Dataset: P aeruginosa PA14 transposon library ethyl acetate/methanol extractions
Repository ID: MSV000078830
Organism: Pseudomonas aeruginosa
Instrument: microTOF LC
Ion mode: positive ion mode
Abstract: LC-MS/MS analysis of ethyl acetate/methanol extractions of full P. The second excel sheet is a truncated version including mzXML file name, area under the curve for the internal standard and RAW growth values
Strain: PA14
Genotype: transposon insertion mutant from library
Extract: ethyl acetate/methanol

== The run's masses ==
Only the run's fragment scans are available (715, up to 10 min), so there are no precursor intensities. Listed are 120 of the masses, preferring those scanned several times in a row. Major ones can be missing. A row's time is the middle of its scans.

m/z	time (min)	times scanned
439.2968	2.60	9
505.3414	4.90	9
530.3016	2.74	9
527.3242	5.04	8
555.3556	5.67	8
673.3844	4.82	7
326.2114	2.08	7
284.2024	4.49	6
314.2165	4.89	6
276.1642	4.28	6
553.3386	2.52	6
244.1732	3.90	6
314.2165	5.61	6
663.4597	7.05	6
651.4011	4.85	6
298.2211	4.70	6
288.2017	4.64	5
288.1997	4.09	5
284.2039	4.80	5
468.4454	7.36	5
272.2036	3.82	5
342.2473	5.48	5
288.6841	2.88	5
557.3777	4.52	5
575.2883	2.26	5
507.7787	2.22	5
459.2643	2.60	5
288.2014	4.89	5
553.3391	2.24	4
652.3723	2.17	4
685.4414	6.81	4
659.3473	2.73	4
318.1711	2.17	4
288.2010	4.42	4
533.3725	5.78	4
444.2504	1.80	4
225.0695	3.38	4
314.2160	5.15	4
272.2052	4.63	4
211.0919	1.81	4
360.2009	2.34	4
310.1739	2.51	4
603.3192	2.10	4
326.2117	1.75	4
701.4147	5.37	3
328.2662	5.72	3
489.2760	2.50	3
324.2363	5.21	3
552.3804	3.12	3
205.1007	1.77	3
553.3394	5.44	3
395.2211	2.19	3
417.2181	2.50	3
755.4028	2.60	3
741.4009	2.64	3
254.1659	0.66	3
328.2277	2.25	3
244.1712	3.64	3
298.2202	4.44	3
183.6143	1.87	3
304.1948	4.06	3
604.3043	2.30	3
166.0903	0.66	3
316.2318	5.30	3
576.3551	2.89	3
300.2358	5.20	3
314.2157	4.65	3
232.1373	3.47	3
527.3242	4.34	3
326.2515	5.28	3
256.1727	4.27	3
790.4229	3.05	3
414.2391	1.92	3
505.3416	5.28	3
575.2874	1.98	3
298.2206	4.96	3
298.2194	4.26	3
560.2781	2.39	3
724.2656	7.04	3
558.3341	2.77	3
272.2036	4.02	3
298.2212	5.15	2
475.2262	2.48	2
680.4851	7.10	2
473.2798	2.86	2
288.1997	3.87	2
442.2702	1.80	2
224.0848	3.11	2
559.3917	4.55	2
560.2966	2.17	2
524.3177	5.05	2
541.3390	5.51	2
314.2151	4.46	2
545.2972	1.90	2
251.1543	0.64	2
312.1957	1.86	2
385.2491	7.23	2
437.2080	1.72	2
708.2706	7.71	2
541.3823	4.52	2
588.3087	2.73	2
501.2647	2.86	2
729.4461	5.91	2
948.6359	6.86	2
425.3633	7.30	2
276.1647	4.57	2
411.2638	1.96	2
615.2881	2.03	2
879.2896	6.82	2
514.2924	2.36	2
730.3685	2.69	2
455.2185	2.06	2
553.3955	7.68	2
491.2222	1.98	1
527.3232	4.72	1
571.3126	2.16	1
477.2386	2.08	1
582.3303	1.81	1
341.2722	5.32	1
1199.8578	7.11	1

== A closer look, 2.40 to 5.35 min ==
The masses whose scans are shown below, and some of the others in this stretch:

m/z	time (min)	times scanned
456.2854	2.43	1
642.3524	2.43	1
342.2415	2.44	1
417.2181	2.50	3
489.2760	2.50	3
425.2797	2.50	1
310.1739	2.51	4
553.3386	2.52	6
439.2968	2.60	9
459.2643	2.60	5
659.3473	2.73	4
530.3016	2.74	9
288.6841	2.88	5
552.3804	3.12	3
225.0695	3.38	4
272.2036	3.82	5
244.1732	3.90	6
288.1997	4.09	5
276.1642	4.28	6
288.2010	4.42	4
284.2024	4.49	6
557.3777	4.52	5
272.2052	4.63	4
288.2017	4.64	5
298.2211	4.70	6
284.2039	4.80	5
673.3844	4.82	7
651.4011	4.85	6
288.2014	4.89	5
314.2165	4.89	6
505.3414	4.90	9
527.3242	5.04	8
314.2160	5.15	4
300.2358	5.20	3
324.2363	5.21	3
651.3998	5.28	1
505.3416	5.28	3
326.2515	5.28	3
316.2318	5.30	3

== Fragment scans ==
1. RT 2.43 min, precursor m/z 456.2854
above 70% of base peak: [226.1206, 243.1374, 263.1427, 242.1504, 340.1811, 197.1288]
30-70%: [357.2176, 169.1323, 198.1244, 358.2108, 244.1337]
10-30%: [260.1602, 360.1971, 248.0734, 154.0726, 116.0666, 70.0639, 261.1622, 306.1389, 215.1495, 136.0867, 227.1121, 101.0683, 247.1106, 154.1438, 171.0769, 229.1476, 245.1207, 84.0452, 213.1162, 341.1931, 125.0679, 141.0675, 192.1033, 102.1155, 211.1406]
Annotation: Likely formula C21H37N5O6 ([M+H]+, ion C21H38N5O6+). This scan alone may not settle the call.
Peak formulas, by exact mass: 70.0639 C4H8N+; 84.0452 C4H6NO+; 136.0867 C7H10N3+; 141.0675 C6H9N2O2+; 171.0769 C7H11N2O3+; 192.1033 C11H14NO2+; 197.1288 C10H17N2O2+; 198.1244 C9H16N3O2+; 211.1406 C6H19N4O4+; 215.1495 C9H19N4O2+; 227.1121 C9H15N4O3+; 242.1504 C11H20N3O3+; 243.1374 C16H19O2+; 244.1337 C15H18NO2+; 248.0734 C16H10NO2+; 260.1602 C11H22N3O4+; 306.1389 C10H20N5O6+
Possible structures for C21H37N5O6 [M+H]+ (probability): CC(C)CC(NC(=O)C(CCC(N)=O)NC(=O)C1CCCN1C(=O)C(N)C(C)C)C(=O)O (in silico) 11%; CCC(C)C(NC(=O)C(CCC(N)=O)NC(=O)C1CCCN1C(=O)C(N)C(C)C)C(=O)O (in silico) 4%; other 85%

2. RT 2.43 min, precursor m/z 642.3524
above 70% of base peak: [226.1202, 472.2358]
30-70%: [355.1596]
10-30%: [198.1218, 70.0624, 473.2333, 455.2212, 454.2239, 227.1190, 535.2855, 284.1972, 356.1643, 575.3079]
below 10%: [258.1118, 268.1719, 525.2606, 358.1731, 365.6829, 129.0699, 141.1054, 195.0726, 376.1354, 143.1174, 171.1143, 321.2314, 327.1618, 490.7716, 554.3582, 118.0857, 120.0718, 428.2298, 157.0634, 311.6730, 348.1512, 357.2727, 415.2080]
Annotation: Ion formula probably C28H48N7O10+. This scan alone may not settle the call.
Peak formulas, by exact mass: 118.0857 C5H12NO2+; 129.0699 C10H9+; 143.1174 C7H15N2O+; 171.1143 C8H15N2O2+; 195.0726 C4H11N4O5+; 227.1190 C14H15N2O+; 284.1972 C14H26N3O3+; 535.2855 C25H39N6O7+; 554.3582 C27H48N5O7+; 575.3079 C24H43N6O10+

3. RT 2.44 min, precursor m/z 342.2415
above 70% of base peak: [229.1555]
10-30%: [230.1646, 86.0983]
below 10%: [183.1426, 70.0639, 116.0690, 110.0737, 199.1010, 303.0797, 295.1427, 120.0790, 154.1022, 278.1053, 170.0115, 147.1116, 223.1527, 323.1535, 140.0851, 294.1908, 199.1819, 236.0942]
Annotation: Likely formula C17H31N3O4 ([M+H]+, ion C17H32N3O4+). This scan alone may not settle the call.
Peak formulas, by exact mass: 70.0639 C4H8N+; 116.0690 C5H10NO2+; 229.1555 C11H21N2O3+; 230.1646 C14H20N3+
Possible structures for C17H31N3O4 [M+H]+ (probability): diprotin A, CCC(C)C(N)C(=O)N1CCCC1C(=O)NC(C(=O)O)C(C)CC 26%; CCC(C)C(N)C(=O)N1CCC(C(=O)NC(C(=O)O)C(C)C)CC1 6%; CC(C)CC(N)C(=O)N1CCC(C(=O)NC(C(=O)O)C(C)C)CC1 3%; Ile-Pro-Leu, CCC(C)C(N)C(=O)N1CCCC1C(=O)NC(CC(C)C)C(=O)O 3%; other 62%

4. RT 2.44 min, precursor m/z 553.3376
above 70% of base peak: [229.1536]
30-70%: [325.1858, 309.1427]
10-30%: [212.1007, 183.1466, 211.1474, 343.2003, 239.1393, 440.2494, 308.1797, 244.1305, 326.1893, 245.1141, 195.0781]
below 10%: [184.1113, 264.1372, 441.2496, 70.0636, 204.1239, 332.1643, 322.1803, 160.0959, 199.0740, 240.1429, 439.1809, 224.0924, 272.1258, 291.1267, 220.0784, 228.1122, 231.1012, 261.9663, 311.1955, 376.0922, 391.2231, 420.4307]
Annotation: Likely formula C26H44N6O7 ([M+H]+, ion C26H45N6O7+). This scan alone may not settle the call.
Peak formulas, by exact mass: 70.0636 C4H8N+; 160.0959 C7H14NO3+; 184.1113 C13H14N+; 211.1474 C16H19+; 228.1122 C13H14N3O+; 229.1536 C11H21N2O3+; 239.1393 C12H19N2O3+; 308.1797 C12H26N3O6+; 332.1643 C17H22N3O4+
Possible structures for C26H44N6O7 [M+H]+ (probability): CC(C)CC(N)C(=O)N1CCCC1C(=O)NC(C(=O)N1CCCC1C(=O)NC(CCC(N)=O)C(=O)O)C(C)C 39%; CCC(C)C(N)C(=O)N1CCCC1C(=O)NC(C(=O)N1CCCC1C(=O)NC(CCC(N)=O)C(=O)O)C(C)C (in silico) 5%; other 56%

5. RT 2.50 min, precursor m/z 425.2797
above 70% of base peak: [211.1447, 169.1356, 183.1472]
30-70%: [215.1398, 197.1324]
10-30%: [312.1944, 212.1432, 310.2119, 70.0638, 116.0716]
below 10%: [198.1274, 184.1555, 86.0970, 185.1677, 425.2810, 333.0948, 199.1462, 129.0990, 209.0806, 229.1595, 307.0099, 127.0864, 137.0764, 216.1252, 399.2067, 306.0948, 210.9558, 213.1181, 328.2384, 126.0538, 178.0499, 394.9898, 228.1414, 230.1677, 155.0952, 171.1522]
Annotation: Likely formula C21H36N4O5 ([M+H]+, ion C21H37N4O5+). This scan alone may not settle the call.
Peak formulas, by exact mass: 70.0638 C4H8N+; 86.0970 C5H12N+; 116.0716 C5H10NO2+; 127.0864 C6H11N2O+; 183.1472 C10H19N2O+; 197.1324 C15H17+; 198.1274 C14H16N+; 211.1447 C11H19N2O2+; 212.1432 C15H18N+; 215.1398 C10H19N2O3+; 229.1595 C16H21O+; 310.2119 C16H28N3O3+
Possible structures for C21H36N4O5 [M+H]+ (probability): CC(C)CC(N)C(=O)N1CCCC1C(=O)NC(C(=O)N1CCCC1C(=O)O)C(C)C (in silico) 13%; CCC(C)C(N)C(=O)N1CCCC1C(=O)NC(C(=O)N1CCCC1C(=O)O)C(C)C (in silico) 4%; other 83%

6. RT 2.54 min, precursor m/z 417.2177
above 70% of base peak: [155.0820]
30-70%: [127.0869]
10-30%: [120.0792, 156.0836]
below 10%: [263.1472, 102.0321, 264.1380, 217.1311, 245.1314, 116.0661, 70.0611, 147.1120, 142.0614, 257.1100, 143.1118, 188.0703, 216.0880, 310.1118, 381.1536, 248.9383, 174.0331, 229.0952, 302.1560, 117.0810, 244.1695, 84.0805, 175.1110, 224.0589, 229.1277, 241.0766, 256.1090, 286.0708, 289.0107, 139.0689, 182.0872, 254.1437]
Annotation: Likely formula C21H28N4O5 ([M+H]+, ion C21H29N4O5+). This scan alone may not settle the call.
Peak formulas, by exact mass: 84.0805 C5H10N+; 102.0321 C7H4N+; 120.0792 C8H10N+; 127.0869 C6H11N2O+; 142.0614 C5H8N3O2+; 147.1120 C6H15N2O2+; 155.0820 C7H11N2O2+; 175.1110 C12H15O+; 188.0703 C11H10NO2+; 216.0880 C9H14NO5+; 229.1277 C9H17N4O3+; 244.1695 C16H22NO+; 245.1314 C19H17+; 264.1380 C18H18NO+; 286.0708 C15H12NO5+
Possible structures for C21H28N4O5 [M+H]+ (probability): NC(Cc1ccccc1)C(=O)N1CCCC1C(=O)NCC(=O)N1CCCC1C(=O)O 15%; NCC(=O)N1CCCC1C(=O)NC(Cc1ccccc1)C(=O)N1CCCC1C(=O)O (in silico) 3%; O=C(CNC(=O)C1CCCN1)NC(Cc1ccccc1)C(=O)N1CCCC1C(=O)O (in silico) 3%; other 79%

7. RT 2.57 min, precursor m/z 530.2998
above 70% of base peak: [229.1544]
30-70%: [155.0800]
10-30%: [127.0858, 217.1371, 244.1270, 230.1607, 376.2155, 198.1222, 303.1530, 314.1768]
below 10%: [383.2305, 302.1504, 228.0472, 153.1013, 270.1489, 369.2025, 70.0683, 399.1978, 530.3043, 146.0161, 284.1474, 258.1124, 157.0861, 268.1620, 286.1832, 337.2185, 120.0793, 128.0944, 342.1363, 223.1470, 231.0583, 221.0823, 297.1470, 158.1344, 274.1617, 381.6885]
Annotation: Ion formula probably C27H40N5O6+. This scan alone may not settle the call.
Peak formulas, by exact mass: 120.0793 C8H10N+; 127.0858 C6H11N2O+; 153.1013 C8H13N2O+; 198.1222 C9H16N3O2+; 223.1470 C17H19+; 229.1544 C11H21N2O3+; 258.1124 C15H16NO3+; 268.1620 C8H22N5O5+; 270.1489 C17H20NO2+; 286.1832 C18H24NO2+; 302.1504 C16H20N3O3+; 303.1530 C13H23N2O6+; 314.1768 C19H24NO3+; 337.2185 C23H29O2+; 342.1363 C19H20NO5+; 399.1978 C21H27N4O4+
Possible structures for C27H39N5O6 [M+H]+ (probability): CCC(C)C(NC(=O)C1CCCN1C(=O)CNC(=O)C1CCCN1C(=O)C(N)Cc1ccccc1)C(=O)O 20%; CC(C)CC(NC(=O)C1CCCN1C(=O)CNC(=O)C1CCCN1C(=O)C(N)Cc1ccccc1)C(=O)O (in silico) 4%; other 76%

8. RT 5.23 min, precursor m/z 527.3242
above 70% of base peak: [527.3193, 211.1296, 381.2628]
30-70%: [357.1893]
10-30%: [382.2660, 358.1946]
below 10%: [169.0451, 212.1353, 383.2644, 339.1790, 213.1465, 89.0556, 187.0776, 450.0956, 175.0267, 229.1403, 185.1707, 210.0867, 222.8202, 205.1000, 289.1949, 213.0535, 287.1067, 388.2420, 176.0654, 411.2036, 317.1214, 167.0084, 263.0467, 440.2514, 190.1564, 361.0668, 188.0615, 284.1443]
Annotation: [M+Na]+ of C26H48O9; probably Rha-C10-C10, CCCCCCCC(CC(=O)O)OC(=O)CC(CCCCCCC)OC1OC(C)C(O)C(O)C1O or a near isomer.
Peak formulas, by exact mass: 169.0451 C6H10NaO4+; 211.1296 C10H20NaO3+; 527.3193 precursor

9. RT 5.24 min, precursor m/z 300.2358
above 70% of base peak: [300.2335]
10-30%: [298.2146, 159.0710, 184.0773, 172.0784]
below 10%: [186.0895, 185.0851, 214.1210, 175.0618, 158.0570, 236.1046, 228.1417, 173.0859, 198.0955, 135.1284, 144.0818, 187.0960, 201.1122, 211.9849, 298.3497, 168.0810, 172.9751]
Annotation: Ion formula probably C20H30NO+. This scan alone may not settle the call.

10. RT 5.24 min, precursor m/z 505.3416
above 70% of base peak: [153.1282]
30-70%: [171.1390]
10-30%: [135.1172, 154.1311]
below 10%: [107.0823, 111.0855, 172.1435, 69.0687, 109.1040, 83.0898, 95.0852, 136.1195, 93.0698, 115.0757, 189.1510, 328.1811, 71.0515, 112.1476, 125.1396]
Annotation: [M+H]+ of C26H48O9; probably Rha-C10-C10, CCCCCCCC(CC(=O)O)OC(=O)CC(CCCCCCC)OC1OC(C)C(O)C(O)C1O or a near isomer. Likely class: Fatty Acyls.
Peak formulas, by exact mass: 69.0687 C5H9+; 135.1172 C10H15+; 153.1282 C10H17O+; 171.1390 C10H19O2+

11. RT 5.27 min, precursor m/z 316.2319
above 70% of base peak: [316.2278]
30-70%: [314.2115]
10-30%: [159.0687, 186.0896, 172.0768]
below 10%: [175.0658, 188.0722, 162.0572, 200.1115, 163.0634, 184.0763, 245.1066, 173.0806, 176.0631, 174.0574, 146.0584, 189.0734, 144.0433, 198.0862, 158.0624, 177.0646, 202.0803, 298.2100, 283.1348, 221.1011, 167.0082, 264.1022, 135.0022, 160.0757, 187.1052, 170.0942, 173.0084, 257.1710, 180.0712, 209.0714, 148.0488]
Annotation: Ion formula probably C20H30NO2+.

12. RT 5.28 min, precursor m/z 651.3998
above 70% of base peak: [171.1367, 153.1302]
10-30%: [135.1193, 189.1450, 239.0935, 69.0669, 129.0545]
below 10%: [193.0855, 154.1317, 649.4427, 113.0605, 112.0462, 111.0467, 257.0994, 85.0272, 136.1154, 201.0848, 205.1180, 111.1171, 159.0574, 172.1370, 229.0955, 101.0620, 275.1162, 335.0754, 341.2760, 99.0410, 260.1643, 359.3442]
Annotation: Ion formula probably C32H59O13+. This scan alone may not settle the call. Much of the strong signal is not assigned to this ion.

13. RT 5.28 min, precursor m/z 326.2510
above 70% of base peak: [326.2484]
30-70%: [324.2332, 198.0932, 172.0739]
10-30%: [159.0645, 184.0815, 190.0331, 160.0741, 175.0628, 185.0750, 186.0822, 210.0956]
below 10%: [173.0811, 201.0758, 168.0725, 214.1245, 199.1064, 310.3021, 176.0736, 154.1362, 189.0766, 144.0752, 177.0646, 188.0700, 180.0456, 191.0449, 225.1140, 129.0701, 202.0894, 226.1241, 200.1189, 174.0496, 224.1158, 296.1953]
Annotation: Ion formula probably C22H32NO+. This scan alone may not settle the call.

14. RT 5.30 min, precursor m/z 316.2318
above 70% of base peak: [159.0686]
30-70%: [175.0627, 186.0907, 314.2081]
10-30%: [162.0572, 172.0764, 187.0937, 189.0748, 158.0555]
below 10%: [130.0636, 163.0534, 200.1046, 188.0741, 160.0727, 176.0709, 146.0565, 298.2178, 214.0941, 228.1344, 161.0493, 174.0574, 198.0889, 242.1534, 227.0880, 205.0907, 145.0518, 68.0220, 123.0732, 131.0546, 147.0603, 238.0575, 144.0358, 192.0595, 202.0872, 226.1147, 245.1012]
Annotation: Ion formula probably C20H30NO2+.
Peak formulas, by exact mass: 130.0636 C9H8N+; 163.0534 C13H7+; 172.0764 C11H10NO+; 176.0709 C10H10NO2+; 186.0907 C12H12NO+; 200.1046 C13H14NO+; 242.1534 C16H20NO+; 298.2178 C20H28NO+

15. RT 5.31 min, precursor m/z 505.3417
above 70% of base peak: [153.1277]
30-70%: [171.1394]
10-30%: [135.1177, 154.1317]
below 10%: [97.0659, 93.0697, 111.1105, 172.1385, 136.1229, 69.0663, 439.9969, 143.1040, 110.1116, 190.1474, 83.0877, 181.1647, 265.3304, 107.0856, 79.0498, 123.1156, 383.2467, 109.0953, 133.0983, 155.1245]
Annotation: [M+H]+ of C26H48O9; probably Rha-C10-C10, CCCCCCCC(CC(=O)O)OC(=O)CC(CCCCCCC)OC1OC(C)C(O)C(O)C1O or a near isomer. Likely class: Fatty Acyls.
Peak formulas, by exact mass: 93.0697 C7H9+; 97.0659 C6H9O+; 135.1177 C10H15+; 153.1277 C10H17O+; 171.1394 C10H19O2+

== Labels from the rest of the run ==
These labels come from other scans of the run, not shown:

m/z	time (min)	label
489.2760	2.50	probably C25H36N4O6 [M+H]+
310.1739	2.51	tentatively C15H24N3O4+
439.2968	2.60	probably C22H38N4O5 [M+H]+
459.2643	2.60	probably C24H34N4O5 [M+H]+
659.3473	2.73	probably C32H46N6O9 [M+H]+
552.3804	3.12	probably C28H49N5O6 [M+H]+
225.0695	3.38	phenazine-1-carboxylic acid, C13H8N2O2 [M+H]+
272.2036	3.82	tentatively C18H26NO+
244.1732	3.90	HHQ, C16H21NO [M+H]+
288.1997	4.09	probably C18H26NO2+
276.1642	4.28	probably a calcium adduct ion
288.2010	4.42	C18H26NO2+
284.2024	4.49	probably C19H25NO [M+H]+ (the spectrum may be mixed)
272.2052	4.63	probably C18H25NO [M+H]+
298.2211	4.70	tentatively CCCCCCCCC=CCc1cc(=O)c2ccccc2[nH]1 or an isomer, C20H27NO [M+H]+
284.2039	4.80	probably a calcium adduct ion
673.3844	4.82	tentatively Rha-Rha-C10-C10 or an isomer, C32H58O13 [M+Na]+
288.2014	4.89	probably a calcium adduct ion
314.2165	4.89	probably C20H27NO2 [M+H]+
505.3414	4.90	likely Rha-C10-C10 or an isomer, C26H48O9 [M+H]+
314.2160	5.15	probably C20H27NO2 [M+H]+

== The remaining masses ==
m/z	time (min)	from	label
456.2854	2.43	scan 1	probably C21H37N5O6 [M+H]+
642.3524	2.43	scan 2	tentatively C28H48N7O10+
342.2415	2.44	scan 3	probably C17H31N3O4 [M+H]+
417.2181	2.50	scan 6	probably C21H28N4O5 [M+H]+
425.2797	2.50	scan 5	probably C21H36N4O5 [M+H]+
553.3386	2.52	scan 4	probably C26H44N6O7 [M+H]+
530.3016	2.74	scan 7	tentatively C27H40N5O6+
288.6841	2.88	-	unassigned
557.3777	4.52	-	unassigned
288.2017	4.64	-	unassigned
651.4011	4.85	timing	probably [M+H]+ of the molecule that gives 673.3844 (tentatively Rha-Rha-C10-C10 or an isomer)
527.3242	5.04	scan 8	likely Rha-C10-C10 or an isomer, C26H48O9 [M+Na]+
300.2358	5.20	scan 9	tentatively C20H30NO+
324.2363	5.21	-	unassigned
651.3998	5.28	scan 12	tentatively C32H59O13+ (the spectrum may be mixed)
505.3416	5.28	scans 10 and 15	likely Rha-C10-C10 or an isomer, C26H48O9 [M+H]+
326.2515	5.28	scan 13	tentatively C22H32NO+
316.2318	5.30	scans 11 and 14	tentatively C20H30NO2+

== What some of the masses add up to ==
- At 4.82 min, 2 masses probably come from one molecule, tentatively Rha-Rha-C10-C10 or an isomer (C32H58O13): 673.3844 [M+Na]+ and 651.4011 [M+H]+.